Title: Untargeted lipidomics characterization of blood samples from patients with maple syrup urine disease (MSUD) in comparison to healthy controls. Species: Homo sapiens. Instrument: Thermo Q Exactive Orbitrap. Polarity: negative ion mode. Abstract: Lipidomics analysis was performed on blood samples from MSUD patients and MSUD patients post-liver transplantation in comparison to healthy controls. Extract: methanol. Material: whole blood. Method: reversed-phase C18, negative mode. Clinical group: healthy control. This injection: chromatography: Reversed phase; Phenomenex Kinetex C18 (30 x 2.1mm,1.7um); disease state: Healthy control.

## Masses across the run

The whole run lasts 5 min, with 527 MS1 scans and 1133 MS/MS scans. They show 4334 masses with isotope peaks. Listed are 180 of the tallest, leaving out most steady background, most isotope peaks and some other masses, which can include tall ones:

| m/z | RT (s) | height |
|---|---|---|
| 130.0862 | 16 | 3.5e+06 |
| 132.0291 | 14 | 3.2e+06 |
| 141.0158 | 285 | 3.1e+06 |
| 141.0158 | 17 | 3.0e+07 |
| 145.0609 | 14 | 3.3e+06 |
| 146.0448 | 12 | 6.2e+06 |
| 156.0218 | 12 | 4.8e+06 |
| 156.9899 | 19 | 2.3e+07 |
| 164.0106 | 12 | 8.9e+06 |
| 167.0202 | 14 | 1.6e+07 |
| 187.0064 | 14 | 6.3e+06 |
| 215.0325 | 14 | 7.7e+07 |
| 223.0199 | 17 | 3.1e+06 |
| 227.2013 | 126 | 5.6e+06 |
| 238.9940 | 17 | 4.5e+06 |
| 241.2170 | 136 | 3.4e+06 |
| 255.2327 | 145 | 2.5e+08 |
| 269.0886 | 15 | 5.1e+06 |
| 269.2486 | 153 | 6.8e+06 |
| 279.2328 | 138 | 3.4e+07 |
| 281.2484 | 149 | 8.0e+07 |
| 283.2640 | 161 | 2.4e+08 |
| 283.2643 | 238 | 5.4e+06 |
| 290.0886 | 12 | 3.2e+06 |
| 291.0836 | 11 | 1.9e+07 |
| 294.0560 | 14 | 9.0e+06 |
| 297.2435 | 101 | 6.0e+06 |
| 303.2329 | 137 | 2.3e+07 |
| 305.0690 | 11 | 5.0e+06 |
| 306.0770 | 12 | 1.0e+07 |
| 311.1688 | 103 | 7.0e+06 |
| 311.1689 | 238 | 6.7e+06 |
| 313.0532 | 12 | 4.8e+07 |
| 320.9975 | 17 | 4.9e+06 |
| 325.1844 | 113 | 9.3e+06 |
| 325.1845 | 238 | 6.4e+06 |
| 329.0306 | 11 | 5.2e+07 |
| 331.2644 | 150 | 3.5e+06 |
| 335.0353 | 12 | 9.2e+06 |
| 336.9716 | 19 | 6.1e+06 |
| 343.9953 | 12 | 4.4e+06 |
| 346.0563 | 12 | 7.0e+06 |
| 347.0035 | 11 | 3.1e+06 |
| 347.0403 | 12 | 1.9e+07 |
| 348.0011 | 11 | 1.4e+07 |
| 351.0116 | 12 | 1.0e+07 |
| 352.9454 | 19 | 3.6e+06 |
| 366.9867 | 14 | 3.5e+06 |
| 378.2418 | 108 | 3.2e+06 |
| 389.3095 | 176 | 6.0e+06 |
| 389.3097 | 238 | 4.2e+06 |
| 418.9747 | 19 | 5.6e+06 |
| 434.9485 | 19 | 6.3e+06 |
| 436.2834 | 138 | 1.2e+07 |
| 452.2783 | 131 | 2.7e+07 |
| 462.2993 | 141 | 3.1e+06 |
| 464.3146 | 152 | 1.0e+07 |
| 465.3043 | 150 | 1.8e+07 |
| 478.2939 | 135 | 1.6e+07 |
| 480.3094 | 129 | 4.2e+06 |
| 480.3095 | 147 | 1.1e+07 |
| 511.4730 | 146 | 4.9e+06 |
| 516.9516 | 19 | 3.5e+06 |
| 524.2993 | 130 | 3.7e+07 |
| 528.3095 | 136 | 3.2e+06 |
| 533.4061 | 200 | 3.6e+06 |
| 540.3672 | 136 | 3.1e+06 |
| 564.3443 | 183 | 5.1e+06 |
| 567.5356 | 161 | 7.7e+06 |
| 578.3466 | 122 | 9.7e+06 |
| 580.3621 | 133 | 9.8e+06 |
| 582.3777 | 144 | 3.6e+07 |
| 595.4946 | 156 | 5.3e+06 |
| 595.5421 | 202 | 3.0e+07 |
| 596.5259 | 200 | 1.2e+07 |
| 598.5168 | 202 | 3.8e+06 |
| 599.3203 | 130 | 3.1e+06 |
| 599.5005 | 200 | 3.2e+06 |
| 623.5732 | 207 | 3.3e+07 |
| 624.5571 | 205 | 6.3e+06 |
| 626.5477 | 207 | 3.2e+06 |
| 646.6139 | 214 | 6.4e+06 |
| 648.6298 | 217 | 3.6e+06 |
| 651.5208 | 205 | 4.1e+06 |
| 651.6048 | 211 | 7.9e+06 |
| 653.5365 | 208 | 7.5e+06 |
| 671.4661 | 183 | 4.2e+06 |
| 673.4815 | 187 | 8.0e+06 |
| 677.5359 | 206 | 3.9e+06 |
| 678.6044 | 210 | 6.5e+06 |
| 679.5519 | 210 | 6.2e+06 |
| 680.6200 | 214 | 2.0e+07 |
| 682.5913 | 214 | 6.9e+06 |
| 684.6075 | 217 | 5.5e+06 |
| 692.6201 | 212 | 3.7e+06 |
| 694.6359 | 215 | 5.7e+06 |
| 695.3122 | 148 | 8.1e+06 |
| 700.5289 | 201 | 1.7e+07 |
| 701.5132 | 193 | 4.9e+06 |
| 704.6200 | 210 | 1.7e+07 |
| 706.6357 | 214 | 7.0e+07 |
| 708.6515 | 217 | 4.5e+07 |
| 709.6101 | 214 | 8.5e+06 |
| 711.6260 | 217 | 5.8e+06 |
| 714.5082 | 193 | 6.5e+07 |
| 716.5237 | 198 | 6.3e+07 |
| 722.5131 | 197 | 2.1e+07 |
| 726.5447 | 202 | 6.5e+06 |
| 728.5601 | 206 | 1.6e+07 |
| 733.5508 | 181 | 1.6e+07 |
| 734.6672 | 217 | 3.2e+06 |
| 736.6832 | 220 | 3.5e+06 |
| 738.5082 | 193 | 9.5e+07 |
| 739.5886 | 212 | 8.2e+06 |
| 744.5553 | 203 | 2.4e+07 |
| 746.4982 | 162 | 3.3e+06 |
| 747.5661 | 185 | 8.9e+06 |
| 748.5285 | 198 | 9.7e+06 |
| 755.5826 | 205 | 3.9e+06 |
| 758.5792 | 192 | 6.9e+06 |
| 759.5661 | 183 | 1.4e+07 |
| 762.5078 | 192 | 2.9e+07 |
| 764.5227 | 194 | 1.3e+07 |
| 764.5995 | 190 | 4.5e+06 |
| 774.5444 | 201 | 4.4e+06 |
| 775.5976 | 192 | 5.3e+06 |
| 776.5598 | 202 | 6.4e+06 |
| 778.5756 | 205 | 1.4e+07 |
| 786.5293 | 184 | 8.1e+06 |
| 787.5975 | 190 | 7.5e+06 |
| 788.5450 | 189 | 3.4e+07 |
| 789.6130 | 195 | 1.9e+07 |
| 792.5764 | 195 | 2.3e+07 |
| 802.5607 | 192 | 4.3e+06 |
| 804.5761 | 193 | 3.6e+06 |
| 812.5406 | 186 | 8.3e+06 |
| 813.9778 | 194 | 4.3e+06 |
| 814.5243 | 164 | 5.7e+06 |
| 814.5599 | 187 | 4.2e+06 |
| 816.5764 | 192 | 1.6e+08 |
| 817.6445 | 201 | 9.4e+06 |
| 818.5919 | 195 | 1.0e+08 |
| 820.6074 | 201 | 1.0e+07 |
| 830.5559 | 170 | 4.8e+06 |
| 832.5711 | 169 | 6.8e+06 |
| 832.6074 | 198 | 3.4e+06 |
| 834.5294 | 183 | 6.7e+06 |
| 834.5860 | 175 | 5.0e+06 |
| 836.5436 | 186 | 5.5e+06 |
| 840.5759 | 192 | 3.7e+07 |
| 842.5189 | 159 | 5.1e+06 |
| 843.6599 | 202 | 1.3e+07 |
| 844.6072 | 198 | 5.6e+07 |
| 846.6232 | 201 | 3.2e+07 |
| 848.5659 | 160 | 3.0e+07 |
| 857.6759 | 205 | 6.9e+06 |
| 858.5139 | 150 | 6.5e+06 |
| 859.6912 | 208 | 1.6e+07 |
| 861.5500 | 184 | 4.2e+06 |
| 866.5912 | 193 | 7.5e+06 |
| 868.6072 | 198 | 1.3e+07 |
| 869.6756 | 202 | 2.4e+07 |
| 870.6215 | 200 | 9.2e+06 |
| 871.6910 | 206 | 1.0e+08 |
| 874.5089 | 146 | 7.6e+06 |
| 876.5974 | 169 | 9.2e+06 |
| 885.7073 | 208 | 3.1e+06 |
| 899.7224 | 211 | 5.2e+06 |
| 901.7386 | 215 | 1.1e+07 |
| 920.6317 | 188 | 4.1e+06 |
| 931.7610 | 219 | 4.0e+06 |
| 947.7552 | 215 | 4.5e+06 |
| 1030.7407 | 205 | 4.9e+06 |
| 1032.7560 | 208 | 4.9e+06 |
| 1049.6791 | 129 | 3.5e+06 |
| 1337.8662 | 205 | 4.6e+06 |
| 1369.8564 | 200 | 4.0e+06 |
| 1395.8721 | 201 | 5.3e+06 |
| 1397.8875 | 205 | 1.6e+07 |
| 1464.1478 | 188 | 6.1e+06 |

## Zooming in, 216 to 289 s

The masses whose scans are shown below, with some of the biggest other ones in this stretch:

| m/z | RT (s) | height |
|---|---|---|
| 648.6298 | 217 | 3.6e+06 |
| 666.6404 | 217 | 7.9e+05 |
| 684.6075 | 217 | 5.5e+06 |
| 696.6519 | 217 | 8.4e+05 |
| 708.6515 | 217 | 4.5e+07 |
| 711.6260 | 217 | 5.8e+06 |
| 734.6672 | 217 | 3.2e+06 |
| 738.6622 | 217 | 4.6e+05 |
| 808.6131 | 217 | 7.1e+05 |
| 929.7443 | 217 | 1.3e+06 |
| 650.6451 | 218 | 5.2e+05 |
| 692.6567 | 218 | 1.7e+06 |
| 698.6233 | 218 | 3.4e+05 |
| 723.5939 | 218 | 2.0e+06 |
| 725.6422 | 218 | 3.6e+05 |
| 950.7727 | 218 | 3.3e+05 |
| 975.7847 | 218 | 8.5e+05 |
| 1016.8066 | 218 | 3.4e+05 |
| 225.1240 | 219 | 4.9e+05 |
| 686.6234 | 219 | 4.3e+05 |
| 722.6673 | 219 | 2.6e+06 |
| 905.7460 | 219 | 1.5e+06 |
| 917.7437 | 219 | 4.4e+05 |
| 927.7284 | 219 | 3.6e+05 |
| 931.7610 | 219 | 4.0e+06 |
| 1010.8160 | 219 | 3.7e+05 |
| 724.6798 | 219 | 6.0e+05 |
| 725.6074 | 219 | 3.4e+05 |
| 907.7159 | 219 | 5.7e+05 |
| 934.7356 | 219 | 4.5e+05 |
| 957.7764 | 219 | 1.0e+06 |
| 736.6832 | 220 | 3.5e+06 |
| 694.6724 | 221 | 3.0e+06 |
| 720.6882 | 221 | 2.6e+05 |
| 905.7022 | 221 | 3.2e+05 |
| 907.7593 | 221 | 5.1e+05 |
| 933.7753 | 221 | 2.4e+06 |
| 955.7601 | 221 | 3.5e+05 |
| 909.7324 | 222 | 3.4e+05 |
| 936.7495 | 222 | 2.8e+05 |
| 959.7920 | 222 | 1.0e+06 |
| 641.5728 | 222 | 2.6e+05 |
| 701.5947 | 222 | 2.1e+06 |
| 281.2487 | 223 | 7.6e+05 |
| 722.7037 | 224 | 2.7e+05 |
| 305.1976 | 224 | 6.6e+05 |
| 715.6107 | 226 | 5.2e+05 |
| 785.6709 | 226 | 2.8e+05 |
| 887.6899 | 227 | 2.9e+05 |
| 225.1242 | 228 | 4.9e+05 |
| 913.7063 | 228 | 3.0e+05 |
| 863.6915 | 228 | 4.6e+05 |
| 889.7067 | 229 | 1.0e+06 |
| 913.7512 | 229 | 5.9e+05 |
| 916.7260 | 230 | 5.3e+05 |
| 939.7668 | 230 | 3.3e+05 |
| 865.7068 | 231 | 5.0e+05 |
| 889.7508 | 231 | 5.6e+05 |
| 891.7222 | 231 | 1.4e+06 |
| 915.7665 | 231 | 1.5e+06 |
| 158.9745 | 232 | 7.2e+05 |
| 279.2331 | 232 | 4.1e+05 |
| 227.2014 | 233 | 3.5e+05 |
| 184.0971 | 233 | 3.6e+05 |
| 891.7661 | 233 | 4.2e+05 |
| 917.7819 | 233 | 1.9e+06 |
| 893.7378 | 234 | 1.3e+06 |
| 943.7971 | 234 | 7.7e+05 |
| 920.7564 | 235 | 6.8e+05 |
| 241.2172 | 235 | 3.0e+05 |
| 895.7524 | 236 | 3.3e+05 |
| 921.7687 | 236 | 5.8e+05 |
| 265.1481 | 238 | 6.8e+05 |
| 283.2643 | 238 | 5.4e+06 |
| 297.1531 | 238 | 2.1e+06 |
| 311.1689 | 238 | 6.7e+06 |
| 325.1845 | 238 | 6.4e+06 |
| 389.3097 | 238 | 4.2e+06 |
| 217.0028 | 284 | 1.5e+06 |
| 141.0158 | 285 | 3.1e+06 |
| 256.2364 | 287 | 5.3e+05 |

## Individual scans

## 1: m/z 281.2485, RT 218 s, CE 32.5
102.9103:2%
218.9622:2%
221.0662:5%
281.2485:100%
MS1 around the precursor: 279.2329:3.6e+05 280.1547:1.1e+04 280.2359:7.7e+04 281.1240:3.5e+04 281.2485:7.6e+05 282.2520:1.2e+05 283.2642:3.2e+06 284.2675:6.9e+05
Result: Tentative composition C18H33O2-. Possibly formed in the source.

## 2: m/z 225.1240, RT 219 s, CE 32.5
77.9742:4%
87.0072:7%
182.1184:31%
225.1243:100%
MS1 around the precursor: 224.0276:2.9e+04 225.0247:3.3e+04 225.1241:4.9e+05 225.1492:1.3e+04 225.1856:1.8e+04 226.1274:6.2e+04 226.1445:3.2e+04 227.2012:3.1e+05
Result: Ion C11H17N2O3-, likely [M-H]- of C11H18N2O3; structure open. This scan alone may not settle the call.
Structure candidates for C11H18N2O3 [M-H]-, most likely first:
- pentobarbital, CCCC(C)C1(CC)C(=O)NC(=O)NC1=O (0.20)
- something else (0.80)
Assigned peaks:
- 225.1243 precursor
- 182.1184 C10H16NO2- loss of HNCO

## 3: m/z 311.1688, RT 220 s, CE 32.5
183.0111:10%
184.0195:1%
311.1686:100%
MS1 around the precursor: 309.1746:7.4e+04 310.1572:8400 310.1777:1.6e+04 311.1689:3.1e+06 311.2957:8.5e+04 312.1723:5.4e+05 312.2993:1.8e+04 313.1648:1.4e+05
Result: Ion C17H27O3S-, likely [M-H]- of C17H28O3S; structure open. Likely class: Benzene and substituted derivatives.
Structure candidates for C17H28O3S [M-H]-, most likely first:
- 4-undecan-3-ylbenzenesulfonic acid, CCCCCCCCC(CC)c1ccc(S(=O)(=O)O)cc1 (0.13)
- 4-undecan-6-ylbenzenesulfonic acid, CCCCCC(CCCCC)c1ccc(S(=O)(=O)O)cc1 (0.11)
- C11-LAS, CCCCCCC(CCCC)c1ccc(S(=O)(=O)O)cc1 (0.07)
- 4-undecan-2-ylbenzenesulfonic acid, CCCCCCCCCC(C)c1ccc(S(=O)(=O)O)cc1 (0.07)
- something else (0.62)
Assigned peaks:
- 311.1686 precursor
- 183.0111 C8H7O3S- loss of C9H20

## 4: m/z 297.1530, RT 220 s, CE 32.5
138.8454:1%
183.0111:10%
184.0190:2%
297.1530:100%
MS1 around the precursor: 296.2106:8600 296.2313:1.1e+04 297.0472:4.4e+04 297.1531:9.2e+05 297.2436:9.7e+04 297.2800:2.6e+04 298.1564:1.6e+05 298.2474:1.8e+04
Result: Ion C16H25O3S-, likely [M-H]- of C16H26O3S; structure open. Likely class: Benzene and substituted derivatives. This scan alone may not settle the call.
Structure candidates for C16H26O3S [M-H]-, most likely first:
- 4-decan-3-ylbenzenesulfonic acid, CCCCCCCC(CC)c1ccc(S(=O)(=O)O)cc1 (0.17)
- 4-decan-2-ylbenzenesulfonic acid, CCCCCCCCC(C)c1ccc(S(=O)(=O)O)cc1 (0.06)
- 4-decylbenzenesulfonic acid, CCCCCCCCCCc1ccc(S(=O)(=O)O)cc1 (0.04)
- 4-decan-5-ylbenzenesulfonic acid, CCCCCC(CCCC)c1ccc(S(=O)(=O)O)cc1 (0.04)
- C10-LAS, CCCCCCC(CCC)c1ccc(S(=O)(=O)O)cc1 (0.03)
- something else (0.66)
Assigned peaks:
- 297.1530 precursor
- 184.0190 C8H8O3S-•
- 183.0111 C8H7O3S- loss of C8H18

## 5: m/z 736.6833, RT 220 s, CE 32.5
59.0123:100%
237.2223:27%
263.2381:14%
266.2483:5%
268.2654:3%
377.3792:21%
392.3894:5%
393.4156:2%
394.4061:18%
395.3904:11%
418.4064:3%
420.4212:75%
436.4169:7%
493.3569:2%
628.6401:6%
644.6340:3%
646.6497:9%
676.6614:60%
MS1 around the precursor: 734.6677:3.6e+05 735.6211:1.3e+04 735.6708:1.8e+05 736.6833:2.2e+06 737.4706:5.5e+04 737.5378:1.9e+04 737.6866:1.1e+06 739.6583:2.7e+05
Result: The ion is C46H90NO5-. Likely class: Sphingolipids.
Assigned peaks:
- 676.6614 C44H86NO3- loss of C2H4O2
- 646.6497 C43H84NO2- loss of C3H6O3
- 628.6401 C43H82NO- loss of C3H8O4
- 420.4212 C28H54NO-
- 392.3894 C26H50NO-
- 377.3792 C26H49O-
- 266.2483 C17H32NO-
- 263.2381 C18H31O-
- 237.2223 C16H29O-

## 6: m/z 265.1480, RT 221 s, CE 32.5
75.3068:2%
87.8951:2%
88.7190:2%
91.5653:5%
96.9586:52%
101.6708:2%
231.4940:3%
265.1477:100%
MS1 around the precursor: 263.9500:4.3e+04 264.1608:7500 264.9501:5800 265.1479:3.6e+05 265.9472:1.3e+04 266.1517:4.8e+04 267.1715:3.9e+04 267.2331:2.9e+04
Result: Tentative composition C12H25O4S-. This scan alone may not settle the call.

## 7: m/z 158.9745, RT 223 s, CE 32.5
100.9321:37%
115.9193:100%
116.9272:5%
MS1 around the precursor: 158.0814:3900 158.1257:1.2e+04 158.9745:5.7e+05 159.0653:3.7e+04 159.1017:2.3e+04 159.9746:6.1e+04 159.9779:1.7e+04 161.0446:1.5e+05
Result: Likely inorganic or metal-containing ion.

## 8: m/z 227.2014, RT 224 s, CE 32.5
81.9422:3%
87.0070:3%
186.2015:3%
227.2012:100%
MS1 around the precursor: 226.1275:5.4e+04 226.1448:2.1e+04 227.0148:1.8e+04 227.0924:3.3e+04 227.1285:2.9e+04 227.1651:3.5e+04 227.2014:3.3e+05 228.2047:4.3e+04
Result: Tentative composition C14H27O2-.

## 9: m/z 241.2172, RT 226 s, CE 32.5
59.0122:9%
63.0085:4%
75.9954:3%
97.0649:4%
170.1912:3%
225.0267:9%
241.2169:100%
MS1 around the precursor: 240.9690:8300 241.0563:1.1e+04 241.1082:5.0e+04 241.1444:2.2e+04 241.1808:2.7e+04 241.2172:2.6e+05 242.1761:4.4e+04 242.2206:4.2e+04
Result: The ion is C15H29O2-. This scan alone may not settle the call.

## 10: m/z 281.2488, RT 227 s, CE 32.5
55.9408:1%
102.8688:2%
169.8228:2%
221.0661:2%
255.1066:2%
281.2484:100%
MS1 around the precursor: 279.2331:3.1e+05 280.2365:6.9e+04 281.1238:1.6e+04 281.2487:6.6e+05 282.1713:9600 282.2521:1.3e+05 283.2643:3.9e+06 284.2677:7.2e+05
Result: Tentative composition C18H33O2-.

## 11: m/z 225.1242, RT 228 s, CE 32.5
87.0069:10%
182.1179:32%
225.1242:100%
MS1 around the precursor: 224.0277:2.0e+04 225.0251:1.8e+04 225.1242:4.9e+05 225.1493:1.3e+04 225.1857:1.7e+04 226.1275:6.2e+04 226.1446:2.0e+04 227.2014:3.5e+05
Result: Ion C11H17N2O3-, likely [M-H]- of C11H18N2O3; structure open. Likely class: Diazines. This scan alone may not settle the call.
Structure candidates for C11H18N2O3 [M-H]-, most likely first:
- pentobarbital, CCCC(C)C1(CC)C(=O)NC(=O)NC1=O (0.24)
- Amobarbital, CCC1(CCC(C)C)C(=O)N=C(O)NC1=O (0.18)
- 5-ethyl-5-pentan-3-yl-1,3-diazinane-2,4,6-trione, CCC(CC)C1(CC)C(=O)NC(=O)NC1=O (0.05)
- 5-ethyl-5-pentyl-1,3-diazinane-2,4,6-trione, CCCCCC1(CC)C(=O)NC(=O)NC1=O (0.05)
- 5-butyl-5-propyl-1,3-diazinane-2,4,6-trione, CCCCC1(CCC)C(=O)NC(=O)NC1=O (0.03)
- something else (0.45)
Assigned peaks:
- 225.1242 precursor
- 182.1179 C10H16NO2- loss of HNCO

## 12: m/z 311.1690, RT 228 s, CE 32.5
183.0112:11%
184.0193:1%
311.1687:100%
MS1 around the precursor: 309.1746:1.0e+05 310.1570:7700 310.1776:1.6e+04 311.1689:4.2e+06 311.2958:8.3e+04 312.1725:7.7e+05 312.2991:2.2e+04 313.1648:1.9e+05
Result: Ion C17H27O3S-, likely [M-H]- of C17H28O3S; structure open. Likely class: Benzene and substituted derivatives.
Structure candidates for C17H28O3S [M-H]-, most likely first:
- 4-undecan-3-ylbenzenesulfonic acid, CCCCCCCCC(CC)c1ccc(S(=O)(=O)O)cc1 (0.13)
- 4-undecan-6-ylbenzenesulfonic acid, CCCCCC(CCCCC)c1ccc(S(=O)(=O)O)cc1 (0.11)
- C11-LAS, CCCCCCC(CCCC)c1ccc(S(=O)(=O)O)cc1 (0.07)
- 4-undecan-2-ylbenzenesulfonic acid, CCCCCCCCCC(C)c1ccc(S(=O)(=O)O)cc1 (0.07)
- something else (0.62)
Assigned peaks:
- 311.1687 precursor
- 183.0112 C8H7O3S- loss of C9H20

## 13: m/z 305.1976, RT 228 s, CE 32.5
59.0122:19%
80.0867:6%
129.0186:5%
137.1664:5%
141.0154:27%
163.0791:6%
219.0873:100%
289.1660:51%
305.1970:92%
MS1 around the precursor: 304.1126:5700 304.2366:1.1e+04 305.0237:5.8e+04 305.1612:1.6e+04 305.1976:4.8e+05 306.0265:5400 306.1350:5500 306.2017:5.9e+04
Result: Candidate ion formulas, none certain: C15H29O6-, score 0.35.

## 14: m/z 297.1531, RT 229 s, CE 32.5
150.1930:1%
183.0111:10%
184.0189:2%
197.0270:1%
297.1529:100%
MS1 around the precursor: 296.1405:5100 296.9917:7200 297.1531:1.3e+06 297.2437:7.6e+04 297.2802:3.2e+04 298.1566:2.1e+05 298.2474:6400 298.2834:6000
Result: Ion C16H25O3S-, likely [M-H]- of C16H26O3S; structure open. Likely class: Benzene and substituted derivatives.
Structure candidates for C16H26O3S [M-H]-, most likely first:
- 4-decan-3-ylbenzenesulfonic acid, CCCCCCCC(CC)c1ccc(S(=O)(=O)O)cc1 (0.19)
- 4-decan-2-ylbenzenesulfonic acid, CCCCCCCCC(C)c1ccc(S(=O)(=O)O)cc1 (0.07)
- 4-decylbenzenesulfonic acid, CCCCCCCCCCc1ccc(S(=O)(=O)O)cc1 (0.05)
- 4-decan-5-ylbenzenesulfonic acid, CCCCCC(CCCC)c1ccc(S(=O)(=O)O)cc1 (0.04)
- C10-LAS, CCCCCCC(CCC)c1ccc(S(=O)(=O)O)cc1 (0.04)
- something else (0.61)
Assigned peaks:
- 297.1529 precursor
- 197.0270 C9H9O3S- loss of C7H16
- 184.0189 C8H8O3S-•
- 183.0111 C8H7O3S- loss of C8H18

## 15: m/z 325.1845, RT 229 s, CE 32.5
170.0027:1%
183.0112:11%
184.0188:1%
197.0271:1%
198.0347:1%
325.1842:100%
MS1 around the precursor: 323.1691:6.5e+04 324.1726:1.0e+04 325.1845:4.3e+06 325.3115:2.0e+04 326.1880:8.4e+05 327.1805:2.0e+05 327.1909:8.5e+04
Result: Ion C18H29O3S-, likely [M-H]- of C18H30O3S; structure open. Likely class: Benzene and substituted derivatives.
Structure candidates for C18H30O3S [M-H]-, most likely first:
- 4-dodecan-3-ylbenzenesulfonic acid, CCCCCCCCCC(CC)c1ccc(S(=O)(=O)O)cc1 (0.15)
- 4-dodecan-6-ylbenzenesulfonic acid, CCCCCCC(CCCCC)c1ccc(S(=O)(=O)O)cc1 (0.12)
- 4-dodecan-2-ylbenzenesulfonic acid, CCCCCCCCCCC(C)c1ccc(S(=O)(=O)O)cc1 (0.06)
- Dodecylbenzenesulfonic acid, CCCCCCCCCCCCc1ccc(S(=O)(=O)O)cc1 (0.05)
- something else (0.62)
Assigned peaks:
- 325.1842 precursor
- 197.0271 C9H9O3S- loss of C9H20
- 183.0112 C8H7O3S- loss of C10H22

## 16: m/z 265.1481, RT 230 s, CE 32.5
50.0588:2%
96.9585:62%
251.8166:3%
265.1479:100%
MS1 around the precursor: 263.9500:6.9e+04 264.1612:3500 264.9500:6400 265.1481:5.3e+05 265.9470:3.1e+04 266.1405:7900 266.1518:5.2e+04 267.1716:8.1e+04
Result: Tentative composition C12H25O4S-.

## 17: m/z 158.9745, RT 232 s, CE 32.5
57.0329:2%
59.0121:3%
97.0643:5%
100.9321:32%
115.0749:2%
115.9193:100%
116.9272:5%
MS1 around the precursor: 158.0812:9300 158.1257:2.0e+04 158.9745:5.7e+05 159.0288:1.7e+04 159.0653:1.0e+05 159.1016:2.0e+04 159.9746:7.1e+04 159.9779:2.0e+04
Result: Likely inorganic or metal-containing ion.

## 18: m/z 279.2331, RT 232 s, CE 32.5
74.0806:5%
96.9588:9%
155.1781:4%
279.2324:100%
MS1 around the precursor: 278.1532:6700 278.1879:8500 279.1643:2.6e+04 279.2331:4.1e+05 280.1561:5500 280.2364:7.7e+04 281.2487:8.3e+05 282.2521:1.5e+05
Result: Tentative composition C18H31O2-.

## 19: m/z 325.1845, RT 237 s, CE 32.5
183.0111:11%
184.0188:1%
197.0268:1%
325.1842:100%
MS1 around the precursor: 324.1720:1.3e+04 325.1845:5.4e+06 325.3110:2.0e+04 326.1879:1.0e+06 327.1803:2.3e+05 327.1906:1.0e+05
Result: Ion C18H29O3S-, likely [M-H]- of C18H30O3S; structure open.
Structure candidates for C18H30O3S [M-H]-, most likely first:
- 4-dodecan-3-ylbenzenesulfonic acid, CCCCCCCCCC(CC)c1ccc(S(=O)(=O)O)cc1 (0.15)
- 4-dodecan-6-ylbenzenesulfonic acid, CCCCCCC(CCCCC)c1ccc(S(=O)(=O)O)cc1 (0.12)
- 4-dodecan-2-ylbenzenesulfonic acid, CCCCCCCCCCC(C)c1ccc(S(=O)(=O)O)cc1 (0.06)
- Dodecylbenzenesulfonic acid, CCCCCCCCCCCCc1ccc(S(=O)(=O)O)cc1 (0.05)
- something else (0.62)
Assigned peaks:
- 325.1842 precursor
- 197.0268 C9H9O3S- loss of C9H20
- 183.0111 C8H7O3S- loss of C10H22

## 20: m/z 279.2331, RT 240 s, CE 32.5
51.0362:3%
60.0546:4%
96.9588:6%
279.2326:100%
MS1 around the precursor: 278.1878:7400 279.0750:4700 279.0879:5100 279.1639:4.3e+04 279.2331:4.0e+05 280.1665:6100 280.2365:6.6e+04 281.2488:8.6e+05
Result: Tentative composition C18H31O2-.

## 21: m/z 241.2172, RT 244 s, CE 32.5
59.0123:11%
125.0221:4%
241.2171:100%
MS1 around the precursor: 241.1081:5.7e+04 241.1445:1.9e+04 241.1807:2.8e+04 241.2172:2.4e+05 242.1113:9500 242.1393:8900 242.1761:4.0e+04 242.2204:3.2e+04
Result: Tentative composition C15H29O2-. This scan alone may not settle the call.

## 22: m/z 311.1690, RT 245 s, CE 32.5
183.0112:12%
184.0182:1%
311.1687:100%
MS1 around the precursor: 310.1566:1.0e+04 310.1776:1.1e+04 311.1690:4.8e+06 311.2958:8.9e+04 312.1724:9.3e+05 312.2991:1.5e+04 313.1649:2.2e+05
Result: Ion C17H27O3S-, likely [M-H]- of C17H28O3S; structure open. Likely class: Benzene and substituted derivatives.
Structure candidates for C17H28O3S [M-H]-, most likely first:
- 4-undecan-3-ylbenzenesulfonic acid, CCCCCCCCC(CC)c1ccc(S(=O)(=O)O)cc1 (0.13)
- 4-undecan-6-ylbenzenesulfonic acid, CCCCCC(CCCCC)c1ccc(S(=O)(=O)O)cc1 (0.11)
- C11-LAS, CCCCCCC(CCCC)c1ccc(S(=O)(=O)O)cc1 (0.07)
- 4-undecan-2-ylbenzenesulfonic acid, CCCCCCCCCC(C)c1ccc(S(=O)(=O)O)cc1 (0.07)
- something else (0.62)
Assigned peaks:
- 311.1687 precursor
- 183.0112 C8H7O3S- loss of C9H20

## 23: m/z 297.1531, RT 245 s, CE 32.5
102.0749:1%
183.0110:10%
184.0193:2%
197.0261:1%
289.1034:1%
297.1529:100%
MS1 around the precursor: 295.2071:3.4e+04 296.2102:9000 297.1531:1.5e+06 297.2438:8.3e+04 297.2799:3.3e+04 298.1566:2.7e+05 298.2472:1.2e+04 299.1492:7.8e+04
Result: Ion C16H25O3S-, likely [M-H]- of C16H26O3S; structure open. Likely class: Benzene and substituted derivatives.
Structure candidates for C16H26O3S [M-H]-, most likely first:
- 4-decan-3-ylbenzenesulfonic acid, CCCCCCCC(CC)c1ccc(S(=O)(=O)O)cc1 (0.19)
- 4-decan-2-ylbenzenesulfonic acid, CCCCCCCCC(C)c1ccc(S(=O)(=O)O)cc1 (0.07)
- 4-decylbenzenesulfonic acid, CCCCCCCCCCc1ccc(S(=O)(=O)O)cc1 (0.05)
- 4-decan-5-ylbenzenesulfonic acid, CCCCCC(CCCC)c1ccc(S(=O)(=O)O)cc1 (0.04)
- C10-LAS, CCCCCCC(CCC)c1ccc(S(=O)(=O)O)cc1 (0.04)
- something else (0.61)
Assigned peaks:
- 297.1529 precursor
- 184.0193 C8H8O3S-•
- 183.0110 C8H7O3S- loss of C8H18

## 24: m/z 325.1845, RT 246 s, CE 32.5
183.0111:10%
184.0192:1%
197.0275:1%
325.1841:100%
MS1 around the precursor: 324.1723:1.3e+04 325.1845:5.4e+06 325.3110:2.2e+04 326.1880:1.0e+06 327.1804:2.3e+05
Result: Ion C18H29O3S-, likely [M-H]- of C18H30O3S; structure open. Likely class: Benzene and substituted derivatives.
Structure candidates for C18H30O3S [M-H]-, most likely first:
- 4-dodecan-3-ylbenzenesulfonic acid, CCCCCCCCCC(CC)c1ccc(S(=O)(=O)O)cc1 (0.15)
- 4-dodecan-6-ylbenzenesulfonic acid, CCCCCCC(CCCCC)c1ccc(S(=O)(=O)O)cc1 (0.12)
- 4-dodecan-2-ylbenzenesulfonic acid, CCCCCCCCCCC(C)c1ccc(S(=O)(=O)O)cc1 (0.06)
- Dodecylbenzenesulfonic acid, CCCCCCCCCCCCc1ccc(S(=O)(=O)O)cc1 (0.05)
- something else (0.62)
Assigned peaks:
- 325.1841 precursor
- 197.0275 C9H9O3S- loss of C9H20
- 183.0111 C8H7O3S- loss of C10H22

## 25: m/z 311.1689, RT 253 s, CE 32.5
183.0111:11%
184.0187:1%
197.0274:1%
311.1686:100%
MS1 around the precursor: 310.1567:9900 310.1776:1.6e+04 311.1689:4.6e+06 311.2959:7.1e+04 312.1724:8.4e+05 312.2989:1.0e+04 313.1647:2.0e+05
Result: Ion C17H27O3S-, likely [M-H]- of C17H28O3S; structure open. Likely class: Benzene and substituted derivatives.
Structure candidates for C17H28O3S [M-H]-, most likely first:
- 4-undecan-3-ylbenzenesulfonic acid, CCCCCCCCC(CC)c1ccc(S(=O)(=O)O)cc1 (0.13)
- 4-undecan-6-ylbenzenesulfonic acid, CCCCCC(CCCCC)c1ccc(S(=O)(=O)O)cc1 (0.11)
- C11-LAS, CCCCCCC(CCCC)c1ccc(S(=O)(=O)O)cc1 (0.07)
- 4-undecan-2-ylbenzenesulfonic acid, CCCCCCCCCC(C)c1ccc(S(=O)(=O)O)cc1 (0.07)
- something else (0.62)
Assigned peaks:
- 311.1686 precursor
- 197.0274 C9H9O3S- loss of C8H18
- 184.0187 C8H8O3S-•
- 183.0111 C8H7O3S- loss of C9H20

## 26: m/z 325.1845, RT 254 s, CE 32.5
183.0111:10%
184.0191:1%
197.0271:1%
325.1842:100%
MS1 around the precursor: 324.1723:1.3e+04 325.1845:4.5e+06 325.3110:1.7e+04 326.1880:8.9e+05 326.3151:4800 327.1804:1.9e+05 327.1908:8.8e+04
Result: Ion C18H29O3S-, likely [M-H]- of C18H30O3S; structure open. Likely class: Benzene and substituted derivatives.
Structure candidates for C18H30O3S [M-H]-, most likely first:
- 4-dodecan-3-ylbenzenesulfonic acid, CCCCCCCCCC(CC)c1ccc(S(=O)(=O)O)cc1 (0.15)
- 4-dodecan-6-ylbenzenesulfonic acid, CCCCCCC(CCCCC)c1ccc(S(=O)(=O)O)cc1 (0.12)
- 4-dodecan-2-ylbenzenesulfonic acid, CCCCCCCCCCC(C)c1ccc(S(=O)(=O)O)cc1 (0.06)
- Dodecylbenzenesulfonic acid, CCCCCCCCCCCCc1ccc(S(=O)(=O)O)cc1 (0.05)
- something else (0.62)
Assigned peaks:
- 325.1842 precursor
- 197.0271 C9H9O3S- loss of C9H20
- 183.0111 C8H7O3S- loss of C10H22

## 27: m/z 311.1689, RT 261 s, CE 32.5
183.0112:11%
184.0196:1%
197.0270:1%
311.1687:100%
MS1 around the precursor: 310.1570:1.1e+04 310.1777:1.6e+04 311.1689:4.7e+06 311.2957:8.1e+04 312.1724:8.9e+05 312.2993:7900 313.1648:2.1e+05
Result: Ion C17H27O3S-, likely [M-H]- of C17H28O3S; structure open. Likely class: Benzene and substituted derivatives.
Structure candidates for C17H28O3S [M-H]-, most likely first:
- 4-undecan-3-ylbenzenesulfonic acid, CCCCCCCCC(CC)c1ccc(S(=O)(=O)O)cc1 (0.13)
- 4-undecan-6-ylbenzenesulfonic acid, CCCCCC(CCCCC)c1ccc(S(=O)(=O)O)cc1 (0.11)
- C11-LAS, CCCCCCC(CCCC)c1ccc(S(=O)(=O)O)cc1 (0.07)
- 4-undecan-2-ylbenzenesulfonic acid, CCCCCCCCCC(C)c1ccc(S(=O)(=O)O)cc1 (0.07)
- something else (0.62)
Assigned peaks:
- 311.1687 precursor
- 197.0270 C9H9O3S- loss of C8H18
- 183.0112 C8H7O3S- loss of C9H20

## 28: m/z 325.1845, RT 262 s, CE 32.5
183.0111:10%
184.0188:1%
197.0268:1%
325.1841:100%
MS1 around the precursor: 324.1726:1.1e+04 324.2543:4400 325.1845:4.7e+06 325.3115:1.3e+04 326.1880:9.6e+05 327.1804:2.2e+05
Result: Ion C18H29O3S-, likely [M-H]- of C18H30O3S; structure open. Likely class: Benzene and substituted derivatives.
Structure candidates for C18H30O3S [M-H]-, most likely first:
- 4-dodecan-3-ylbenzenesulfonic acid, CCCCCCCCCC(CC)c1ccc(S(=O)(=O)O)cc1 (0.15)
- 4-dodecan-6-ylbenzenesulfonic acid, CCCCCCC(CCCCC)c1ccc(S(=O)(=O)O)cc1 (0.12)
- 4-dodecan-2-ylbenzenesulfonic acid, CCCCCCCCCCC(C)c1ccc(S(=O)(=O)O)cc1 (0.06)
- Dodecylbenzenesulfonic acid, CCCCCCCCCCCCc1ccc(S(=O)(=O)O)cc1 (0.05)
- something else (0.62)
Assigned peaks:
- 325.1841 precursor
- 197.0268 C9H9O3S- loss of C9H20
- 183.0111 C8H7O3S- loss of C10H22

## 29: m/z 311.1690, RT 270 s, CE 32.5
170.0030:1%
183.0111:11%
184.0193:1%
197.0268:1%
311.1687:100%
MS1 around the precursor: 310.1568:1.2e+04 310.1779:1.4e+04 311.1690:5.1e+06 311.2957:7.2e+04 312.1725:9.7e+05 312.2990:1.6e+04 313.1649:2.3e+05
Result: Ion C17H27O3S-, likely [M-H]- of C17H28O3S; structure open.
Structure candidates for C17H28O3S [M-H]-, most likely first:
- 4-undecan-3-ylbenzenesulfonic acid, CCCCCCCCC(CC)c1ccc(S(=O)(=O)O)cc1 (0.13)
- 4-undecan-6-ylbenzenesulfonic acid, CCCCCC(CCCCC)c1ccc(S(=O)(=O)O)cc1 (0.11)
- C11-LAS, CCCCCCC(CCCC)c1ccc(S(=O)(=O)O)cc1 (0.07)
- 4-undecan-2-ylbenzenesulfonic acid, CCCCCCCCCC(C)c1ccc(S(=O)(=O)O)cc1 (0.07)
- something else (0.62)
Assigned peaks:
- 311.1687 precursor
- 197.0268 C9H9O3S- loss of C8H18
- 183.0111 C8H7O3S- loss of C9H20

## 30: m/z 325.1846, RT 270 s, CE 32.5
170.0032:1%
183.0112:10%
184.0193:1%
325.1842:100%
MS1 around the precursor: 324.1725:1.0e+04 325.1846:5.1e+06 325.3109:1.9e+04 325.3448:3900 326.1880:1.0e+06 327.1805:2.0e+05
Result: Ion C18H29O3S-, likely [M-H]- of C18H30O3S; structure open. Likely class: Benzene and substituted derivatives.
Structure candidates for C18H30O3S [M-H]-, most likely first:
- 4-dodecan-6-ylbenzenesulfonic acid, CCCCCCC(CCCCC)c1ccc(S(=O)(=O)O)cc1 (0.24)
- 4-dodecan-3-ylbenzenesulfonic acid, CCCCCCCCCC(CC)c1ccc(S(=O)(=O)O)cc1 (0.13)
- 4-dodecan-5-ylbenzenesulfonic acid, CCCCCCCC(CCCC)c1ccc(S(=O)(=O)O)cc1 (0.11)
- Dodecylbenzenesulfonic acid, CCCCCCCCCCCCc1ccc(S(=O)(=O)O)cc1 (0.05)
- 4-dodecan-4-ylbenzenesulfonic acid, CCCCCCCCC(CCC)c1ccc(S(=O)(=O)O)cc1 (0.04)
- something else (0.43)
Assigned peaks:
- 325.1842 precursor
- 183.0112 C8H7O3S- loss of C10H22

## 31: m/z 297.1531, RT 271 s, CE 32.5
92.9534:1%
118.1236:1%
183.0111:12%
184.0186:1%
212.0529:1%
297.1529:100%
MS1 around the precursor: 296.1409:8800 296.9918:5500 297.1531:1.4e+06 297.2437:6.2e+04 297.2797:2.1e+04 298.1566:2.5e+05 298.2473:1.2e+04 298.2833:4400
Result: Likely metal adduct ion.

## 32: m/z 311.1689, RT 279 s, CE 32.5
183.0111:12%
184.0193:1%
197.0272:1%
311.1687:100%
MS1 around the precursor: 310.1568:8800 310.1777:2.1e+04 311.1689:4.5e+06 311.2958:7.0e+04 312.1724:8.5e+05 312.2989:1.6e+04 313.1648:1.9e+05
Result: Ion C17H27O3S-, likely [M-H]- of C17H28O3S; structure open. Likely class: Benzene and substituted derivatives.
Structure candidates for C17H28O3S [M-H]-, most likely first:
- 4-undecan-3-ylbenzenesulfonic acid, CCCCCCCCC(CC)c1ccc(S(=O)(=O)O)cc1 (0.13)
- 4-undecan-6-ylbenzenesulfonic acid, CCCCCC(CCCCC)c1ccc(S(=O)(=O)O)cc1 (0.11)
- C11-LAS, CCCCCCC(CCCC)c1ccc(S(=O)(=O)O)cc1 (0.07)
- 4-undecan-2-ylbenzenesulfonic acid, CCCCCCCCCC(C)c1ccc(S(=O)(=O)O)cc1 (0.07)
- something else (0.62)
Assigned peaks:
- 311.1687 precursor
- 197.0272 C9H9O3S- loss of C8H18
- 183.0111 C8H7O3S- loss of C9H20

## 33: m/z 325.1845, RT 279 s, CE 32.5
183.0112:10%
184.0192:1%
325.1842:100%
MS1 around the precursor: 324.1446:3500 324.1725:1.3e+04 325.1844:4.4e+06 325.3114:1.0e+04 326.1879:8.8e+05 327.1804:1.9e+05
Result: Ion C18H29O3S-, likely [M-H]- of C18H30O3S; structure open. Likely class: Benzene and substituted derivatives.
Structure candidates for C18H30O3S [M-H]-, most likely first:
- 4-dodecan-3-ylbenzenesulfonic acid, CCCCCCCCCC(CC)c1ccc(S(=O)(=O)O)cc1 (0.15)
- 4-dodecan-6-ylbenzenesulfonic acid, CCCCCCC(CCCCC)c1ccc(S(=O)(=O)O)cc1 (0.12)
- 4-dodecan-2-ylbenzenesulfonic acid, CCCCCCCCCCC(C)c1ccc(S(=O)(=O)O)cc1 (0.06)
- Dodecylbenzenesulfonic acid, CCCCCCCCCCCCc1ccc(S(=O)(=O)O)cc1 (0.05)
- something else (0.62)
Assigned peaks:
- 325.1842 precursor
- 183.0112 C8H7O3S- loss of C10H22

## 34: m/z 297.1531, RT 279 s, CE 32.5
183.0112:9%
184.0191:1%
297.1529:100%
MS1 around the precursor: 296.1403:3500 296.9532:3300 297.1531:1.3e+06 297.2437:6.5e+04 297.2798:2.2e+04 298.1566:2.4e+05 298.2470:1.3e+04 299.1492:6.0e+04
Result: Ion C16H25O3S-, likely [M-H]- of C16H26O3S; structure open. Likely class: Benzene and substituted derivatives.
Structure candidates for C16H26O3S [M-H]-, most likely first:
- 4-decan-3-ylbenzenesulfonic acid, CCCCCCCC(CC)c1ccc(S(=O)(=O)O)cc1 (0.19)
- 4-decan-2-ylbenzenesulfonic acid, CCCCCCCCC(C)c1ccc(S(=O)(=O)O)cc1 (0.07)
- 4-decylbenzenesulfonic acid, CCCCCCCCCCc1ccc(S(=O)(=O)O)cc1 (0.05)
- 4-decan-5-ylbenzenesulfonic acid, CCCCCC(CCCC)c1ccc(S(=O)(=O)O)cc1 (0.04)
- C10-LAS, CCCCCCC(CCC)c1ccc(S(=O)(=O)O)cc1 (0.04)
- something else (0.61)
Assigned peaks:
- 297.1529 precursor
- 184.0191 C8H8O3S-•
- 183.0112 C8H7O3S- loss of C8H18

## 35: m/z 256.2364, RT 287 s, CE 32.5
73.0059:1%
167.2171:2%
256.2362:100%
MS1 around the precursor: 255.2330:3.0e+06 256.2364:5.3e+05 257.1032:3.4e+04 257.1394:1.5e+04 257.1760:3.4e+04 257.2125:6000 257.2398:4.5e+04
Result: Tentative composition C16H31O2-. What was isolated is the M+1 isotope of that ion.

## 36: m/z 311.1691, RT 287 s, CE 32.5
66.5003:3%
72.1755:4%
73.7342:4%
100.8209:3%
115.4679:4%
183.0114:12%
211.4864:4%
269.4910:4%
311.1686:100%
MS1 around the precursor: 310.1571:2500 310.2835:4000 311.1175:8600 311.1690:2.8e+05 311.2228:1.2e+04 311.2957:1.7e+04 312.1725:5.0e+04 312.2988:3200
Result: The ion is C17H27O3S-. This scan alone may not settle the call.

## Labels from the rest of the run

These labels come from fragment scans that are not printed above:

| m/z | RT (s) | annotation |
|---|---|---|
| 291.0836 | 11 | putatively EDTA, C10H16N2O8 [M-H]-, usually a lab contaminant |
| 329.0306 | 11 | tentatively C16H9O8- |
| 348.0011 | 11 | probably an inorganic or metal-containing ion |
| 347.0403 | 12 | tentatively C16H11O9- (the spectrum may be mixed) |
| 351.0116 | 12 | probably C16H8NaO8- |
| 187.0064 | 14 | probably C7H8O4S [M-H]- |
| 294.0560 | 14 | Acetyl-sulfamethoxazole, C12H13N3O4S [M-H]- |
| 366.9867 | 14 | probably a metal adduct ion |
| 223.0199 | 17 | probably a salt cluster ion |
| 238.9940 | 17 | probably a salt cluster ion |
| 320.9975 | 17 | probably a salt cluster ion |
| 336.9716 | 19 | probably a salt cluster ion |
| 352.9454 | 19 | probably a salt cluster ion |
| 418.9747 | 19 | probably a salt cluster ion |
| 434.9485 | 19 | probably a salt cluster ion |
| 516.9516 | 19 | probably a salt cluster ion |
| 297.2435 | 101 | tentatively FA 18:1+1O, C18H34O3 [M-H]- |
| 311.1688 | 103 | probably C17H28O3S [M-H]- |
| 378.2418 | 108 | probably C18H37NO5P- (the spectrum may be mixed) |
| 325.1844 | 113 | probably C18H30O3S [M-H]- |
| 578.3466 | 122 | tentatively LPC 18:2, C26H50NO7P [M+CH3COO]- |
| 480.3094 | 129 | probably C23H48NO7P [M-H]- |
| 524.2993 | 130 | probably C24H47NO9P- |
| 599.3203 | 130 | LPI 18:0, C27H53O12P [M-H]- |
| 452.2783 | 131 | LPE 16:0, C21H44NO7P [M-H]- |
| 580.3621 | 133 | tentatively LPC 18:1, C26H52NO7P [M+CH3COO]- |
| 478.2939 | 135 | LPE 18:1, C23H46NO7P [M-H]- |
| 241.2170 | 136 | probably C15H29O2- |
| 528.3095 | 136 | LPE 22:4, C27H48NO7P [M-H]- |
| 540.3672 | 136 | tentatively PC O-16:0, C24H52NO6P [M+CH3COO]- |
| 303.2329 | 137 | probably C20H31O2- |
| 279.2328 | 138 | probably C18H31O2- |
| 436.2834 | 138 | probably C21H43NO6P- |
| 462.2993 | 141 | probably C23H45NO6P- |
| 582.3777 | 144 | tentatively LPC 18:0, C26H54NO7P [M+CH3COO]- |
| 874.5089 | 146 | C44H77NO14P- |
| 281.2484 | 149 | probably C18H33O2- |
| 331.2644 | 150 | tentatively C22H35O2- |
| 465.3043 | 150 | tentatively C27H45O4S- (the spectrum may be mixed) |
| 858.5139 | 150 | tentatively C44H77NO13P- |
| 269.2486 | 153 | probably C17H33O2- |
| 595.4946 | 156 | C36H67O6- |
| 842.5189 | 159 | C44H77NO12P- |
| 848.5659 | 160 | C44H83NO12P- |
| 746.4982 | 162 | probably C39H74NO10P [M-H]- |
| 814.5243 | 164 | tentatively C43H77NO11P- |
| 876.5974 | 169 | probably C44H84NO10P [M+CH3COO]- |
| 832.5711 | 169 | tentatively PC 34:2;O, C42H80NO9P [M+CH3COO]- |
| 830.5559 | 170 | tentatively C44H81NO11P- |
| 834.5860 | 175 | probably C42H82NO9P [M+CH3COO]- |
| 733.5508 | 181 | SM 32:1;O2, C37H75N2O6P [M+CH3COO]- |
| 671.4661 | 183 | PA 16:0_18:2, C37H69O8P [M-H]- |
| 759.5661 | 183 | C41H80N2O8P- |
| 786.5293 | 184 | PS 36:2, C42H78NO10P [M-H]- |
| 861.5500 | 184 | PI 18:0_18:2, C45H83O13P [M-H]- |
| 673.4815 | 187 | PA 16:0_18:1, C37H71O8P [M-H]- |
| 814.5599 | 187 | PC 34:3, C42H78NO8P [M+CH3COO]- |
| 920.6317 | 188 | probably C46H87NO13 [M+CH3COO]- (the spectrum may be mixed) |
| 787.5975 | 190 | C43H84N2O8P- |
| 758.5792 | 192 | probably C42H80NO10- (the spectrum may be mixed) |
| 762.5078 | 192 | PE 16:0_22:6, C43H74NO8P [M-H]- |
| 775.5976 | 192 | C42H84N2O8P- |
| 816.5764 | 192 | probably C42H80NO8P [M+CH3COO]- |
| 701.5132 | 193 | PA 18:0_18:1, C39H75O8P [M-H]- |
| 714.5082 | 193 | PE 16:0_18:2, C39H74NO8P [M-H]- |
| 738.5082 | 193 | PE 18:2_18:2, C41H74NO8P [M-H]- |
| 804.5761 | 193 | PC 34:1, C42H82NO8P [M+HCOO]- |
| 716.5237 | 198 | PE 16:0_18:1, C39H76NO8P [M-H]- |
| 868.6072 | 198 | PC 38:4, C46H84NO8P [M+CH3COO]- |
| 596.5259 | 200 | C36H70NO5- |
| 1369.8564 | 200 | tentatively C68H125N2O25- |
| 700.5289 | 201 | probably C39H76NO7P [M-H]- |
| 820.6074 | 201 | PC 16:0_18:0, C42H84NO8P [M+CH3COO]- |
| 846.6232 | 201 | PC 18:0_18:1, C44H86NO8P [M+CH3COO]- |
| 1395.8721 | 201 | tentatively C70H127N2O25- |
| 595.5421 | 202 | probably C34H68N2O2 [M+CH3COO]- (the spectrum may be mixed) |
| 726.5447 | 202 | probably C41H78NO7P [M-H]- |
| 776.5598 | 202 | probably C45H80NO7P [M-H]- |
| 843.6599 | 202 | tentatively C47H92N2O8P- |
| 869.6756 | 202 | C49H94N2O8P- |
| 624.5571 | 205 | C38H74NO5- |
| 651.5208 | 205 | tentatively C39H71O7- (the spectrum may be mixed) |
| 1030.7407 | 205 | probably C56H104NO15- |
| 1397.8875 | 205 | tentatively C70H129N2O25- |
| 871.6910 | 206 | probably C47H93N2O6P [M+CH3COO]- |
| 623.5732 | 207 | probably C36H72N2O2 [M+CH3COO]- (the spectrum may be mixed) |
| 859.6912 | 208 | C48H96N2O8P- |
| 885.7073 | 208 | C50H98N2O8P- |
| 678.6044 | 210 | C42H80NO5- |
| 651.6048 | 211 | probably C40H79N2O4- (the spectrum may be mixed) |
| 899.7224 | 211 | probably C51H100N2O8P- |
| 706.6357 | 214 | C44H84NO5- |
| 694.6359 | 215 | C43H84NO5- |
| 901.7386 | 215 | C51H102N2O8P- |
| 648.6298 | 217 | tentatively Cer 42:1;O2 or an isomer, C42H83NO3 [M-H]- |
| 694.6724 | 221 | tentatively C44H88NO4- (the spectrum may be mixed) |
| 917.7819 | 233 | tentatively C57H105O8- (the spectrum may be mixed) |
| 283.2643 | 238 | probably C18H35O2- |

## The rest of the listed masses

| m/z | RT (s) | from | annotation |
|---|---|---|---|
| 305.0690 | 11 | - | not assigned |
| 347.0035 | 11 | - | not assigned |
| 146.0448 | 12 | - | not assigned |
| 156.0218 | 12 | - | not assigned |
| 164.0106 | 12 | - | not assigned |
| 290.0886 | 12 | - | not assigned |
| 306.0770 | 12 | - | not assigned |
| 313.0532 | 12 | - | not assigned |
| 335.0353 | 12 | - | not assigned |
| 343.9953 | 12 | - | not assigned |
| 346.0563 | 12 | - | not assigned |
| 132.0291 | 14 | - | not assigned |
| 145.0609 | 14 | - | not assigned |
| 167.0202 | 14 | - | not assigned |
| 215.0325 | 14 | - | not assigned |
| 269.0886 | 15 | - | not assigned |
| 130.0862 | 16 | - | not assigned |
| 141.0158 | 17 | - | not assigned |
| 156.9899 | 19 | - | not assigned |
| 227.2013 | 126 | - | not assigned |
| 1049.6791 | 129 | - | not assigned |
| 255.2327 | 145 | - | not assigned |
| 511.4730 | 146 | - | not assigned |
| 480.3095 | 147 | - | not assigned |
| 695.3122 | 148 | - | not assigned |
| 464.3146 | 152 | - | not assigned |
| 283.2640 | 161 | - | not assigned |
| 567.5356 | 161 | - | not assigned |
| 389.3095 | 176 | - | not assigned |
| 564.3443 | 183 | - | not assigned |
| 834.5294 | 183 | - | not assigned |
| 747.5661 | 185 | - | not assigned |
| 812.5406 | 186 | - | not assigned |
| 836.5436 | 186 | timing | probably [M-H+CH3COONa]- of the molecule that gives 814.5599 (PC 34:3) |
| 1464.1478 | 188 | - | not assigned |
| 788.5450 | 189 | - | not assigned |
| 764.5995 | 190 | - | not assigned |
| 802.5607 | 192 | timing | probably [M+HCOO]- of the molecule that gives 816.5764 (C42H80NO8P) |
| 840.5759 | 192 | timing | probably [M-H+CH3COONa]- of the molecule that gives 804.5761 (PC 34:1) |
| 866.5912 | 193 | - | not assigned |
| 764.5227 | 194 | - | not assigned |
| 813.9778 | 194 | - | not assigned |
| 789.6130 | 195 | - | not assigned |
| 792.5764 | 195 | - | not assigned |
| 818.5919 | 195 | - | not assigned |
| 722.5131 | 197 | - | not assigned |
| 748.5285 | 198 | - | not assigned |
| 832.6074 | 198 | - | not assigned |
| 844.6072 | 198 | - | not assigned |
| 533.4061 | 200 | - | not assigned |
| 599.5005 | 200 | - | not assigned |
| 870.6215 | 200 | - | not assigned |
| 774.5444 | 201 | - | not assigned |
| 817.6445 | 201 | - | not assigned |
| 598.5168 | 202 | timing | probably [M+NO3]- of the molecule that gives 595.5421 (C34H68N2O2) |
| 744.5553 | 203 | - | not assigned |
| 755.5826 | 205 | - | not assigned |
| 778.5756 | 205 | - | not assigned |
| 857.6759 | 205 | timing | probably [M+HCOO]- of the molecule that gives 871.6910 (C47H93N2O6P) |
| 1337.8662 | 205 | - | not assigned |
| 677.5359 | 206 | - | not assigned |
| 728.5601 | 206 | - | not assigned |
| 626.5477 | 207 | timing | probably [M+NO3]- of the molecule that gives 623.5732 (C36H72N2O2) |
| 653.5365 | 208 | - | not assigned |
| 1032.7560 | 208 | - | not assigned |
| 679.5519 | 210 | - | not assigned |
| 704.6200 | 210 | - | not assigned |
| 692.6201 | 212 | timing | probably [M+HCOO]- of the molecule that gives 706.6357 (C42H81NO3) |
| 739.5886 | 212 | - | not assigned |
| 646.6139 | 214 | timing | probably [M-H]- of the molecule that gives 706.6357 (C42H81NO3) |
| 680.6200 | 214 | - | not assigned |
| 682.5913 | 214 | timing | probably [M+Cl]- of the molecule that gives 706.6357 (C42H81NO3) |
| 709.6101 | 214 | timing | probably [M+NO3]- of the molecule that gives 706.6357 (C42H81NO3) |
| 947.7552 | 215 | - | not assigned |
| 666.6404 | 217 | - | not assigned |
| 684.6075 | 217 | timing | probably [M+Cl]- of the molecule that gives 648.6298 (tentatively Cer 42:1;O2 or an isomer) |
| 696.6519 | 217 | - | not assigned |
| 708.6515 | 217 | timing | probably [M+CH3COO]- of the molecule that gives 648.6298 (tentatively Cer 42:1;O2 or an isomer) |
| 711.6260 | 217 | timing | probably [M+NO3]- of the molecule that gives 648.6298 (tentatively Cer 42:1;O2 or an isomer) |
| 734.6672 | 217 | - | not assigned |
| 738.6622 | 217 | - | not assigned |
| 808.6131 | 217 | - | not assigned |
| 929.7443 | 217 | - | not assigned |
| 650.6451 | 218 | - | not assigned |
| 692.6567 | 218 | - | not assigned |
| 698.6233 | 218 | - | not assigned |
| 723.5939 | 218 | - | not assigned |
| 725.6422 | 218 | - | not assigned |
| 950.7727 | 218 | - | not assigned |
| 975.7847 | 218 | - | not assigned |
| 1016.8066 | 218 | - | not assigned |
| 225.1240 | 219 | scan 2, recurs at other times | probably C11H18N2O3 [M-H]- (perhaps background, or a peak's tail) |
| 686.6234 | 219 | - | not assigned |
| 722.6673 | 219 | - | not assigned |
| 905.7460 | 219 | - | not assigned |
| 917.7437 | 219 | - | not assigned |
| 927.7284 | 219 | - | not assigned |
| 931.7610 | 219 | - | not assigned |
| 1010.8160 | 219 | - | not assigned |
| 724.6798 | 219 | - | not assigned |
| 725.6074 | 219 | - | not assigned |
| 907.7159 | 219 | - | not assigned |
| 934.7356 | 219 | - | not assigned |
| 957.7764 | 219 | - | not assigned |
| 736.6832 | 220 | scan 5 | C46H90NO5- |
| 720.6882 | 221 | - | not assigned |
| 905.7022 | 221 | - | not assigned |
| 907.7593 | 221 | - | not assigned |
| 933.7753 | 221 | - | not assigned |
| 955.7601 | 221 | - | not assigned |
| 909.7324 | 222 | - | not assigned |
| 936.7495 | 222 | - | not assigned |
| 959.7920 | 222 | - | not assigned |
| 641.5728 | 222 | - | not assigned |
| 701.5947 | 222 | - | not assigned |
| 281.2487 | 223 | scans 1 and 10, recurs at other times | tentatively C18H33O2- (perhaps background, or a peak's tail) |
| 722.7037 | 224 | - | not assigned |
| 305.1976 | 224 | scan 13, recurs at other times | not assigned (perhaps background, or a peak's tail) |
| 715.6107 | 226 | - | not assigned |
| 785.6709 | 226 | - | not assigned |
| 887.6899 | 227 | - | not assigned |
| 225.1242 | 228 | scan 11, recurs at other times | probably C11H18N2O3 [M-H]- (perhaps background, or a peak's tail) |
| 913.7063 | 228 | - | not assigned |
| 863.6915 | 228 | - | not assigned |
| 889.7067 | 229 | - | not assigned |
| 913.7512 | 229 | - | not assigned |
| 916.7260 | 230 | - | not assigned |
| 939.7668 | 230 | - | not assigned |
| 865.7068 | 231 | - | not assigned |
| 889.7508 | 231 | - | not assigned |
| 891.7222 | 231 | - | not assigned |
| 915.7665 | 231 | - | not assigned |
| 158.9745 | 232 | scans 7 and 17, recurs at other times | probably an inorganic or metal-containing ion (perhaps background, or a peak's tail) |
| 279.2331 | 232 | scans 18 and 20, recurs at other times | tentatively C18H31O2- (perhaps background, or a peak's tail) |
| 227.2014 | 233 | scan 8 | tentatively C14H27O2- |
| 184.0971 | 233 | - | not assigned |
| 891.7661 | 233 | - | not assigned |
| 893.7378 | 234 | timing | probably [M+Cl]- of the molecule that gives 917.7819 (tentatively C55H102O6) |
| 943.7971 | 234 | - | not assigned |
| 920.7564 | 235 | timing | probably [M+NO3]- of the molecule that gives 917.7819 (tentatively C55H102O6) |
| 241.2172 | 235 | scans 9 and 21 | probably C15H29O2- |
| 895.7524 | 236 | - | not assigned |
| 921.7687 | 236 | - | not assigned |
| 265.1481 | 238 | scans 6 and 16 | tentatively C12H25O4S- |
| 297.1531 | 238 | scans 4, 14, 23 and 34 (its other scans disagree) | probably C16H26O3S [M-H]- |
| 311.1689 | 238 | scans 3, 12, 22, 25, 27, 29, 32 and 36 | probably C17H28O3S [M-H]- |
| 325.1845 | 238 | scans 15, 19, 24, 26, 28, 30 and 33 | probably C18H30O3S [M-H]- |
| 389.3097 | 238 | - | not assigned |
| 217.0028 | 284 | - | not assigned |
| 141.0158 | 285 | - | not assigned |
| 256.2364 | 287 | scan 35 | perhaps an isotope peak of C16H31O2- |

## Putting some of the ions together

- At 187 s, 2 masses probably come from one molecule, PC 34:3 (C42H78NO8P): 814.5599 [M+CH3COO]- and 836.5436 [M-H+CH3COONa]-.
- At 192 s, 2 masses probably come from one molecule, C42H80NO8P: 816.5764 [M+CH3COO]- and 802.5607 [M+HCOO]-.
- At 193 s, 2 masses probably come from one molecule, PC 34:1 (C42H82NO8P): 804.5761 [M+HCOO]- and 840.5759 [M-H+CH3COONa]-.
- At 202 s, 2 masses probably come from one molecule, C34H68N2O2: 595.5421 [M+CH3COO]- and 598.5168 [M+NO3]-.
- At 206 s, 2 masses probably come from one molecule, C47H93N2O6P: 871.6910 [M+CH3COO]- and 857.6759 [M+HCOO]-.
- At 207 s, 2 masses probably come from one molecule, C36H72N2O2: 623.5732 [M+CH3COO]- and 626.5477 [M+NO3]-.
- At 214 s, 5 masses probably come from one molecule, C42H81NO3: 706.6357 [M+CH3COO]-, 646.6139 [M-H]-, 692.6201 [M+HCOO]-, 682.5913 [M+Cl]- and 709.6101 [M+NO3]-.
- At 217 s, 4 masses probably come from one molecule, tentatively Cer 42:1;O2 or an isomer (C42H83NO3): 648.6298 [M-H]-, 708.6515 [M+CH3COO]-, 684.6075 [M+Cl]- and 711.6260 [M+NO3]-.
- At 233 s, 3 masses probably come from one molecule, C55H102O6: 917.7819 [M+CH3COO]-, 893.7378 [M+Cl]- and 920.7564 [M+NO3]-.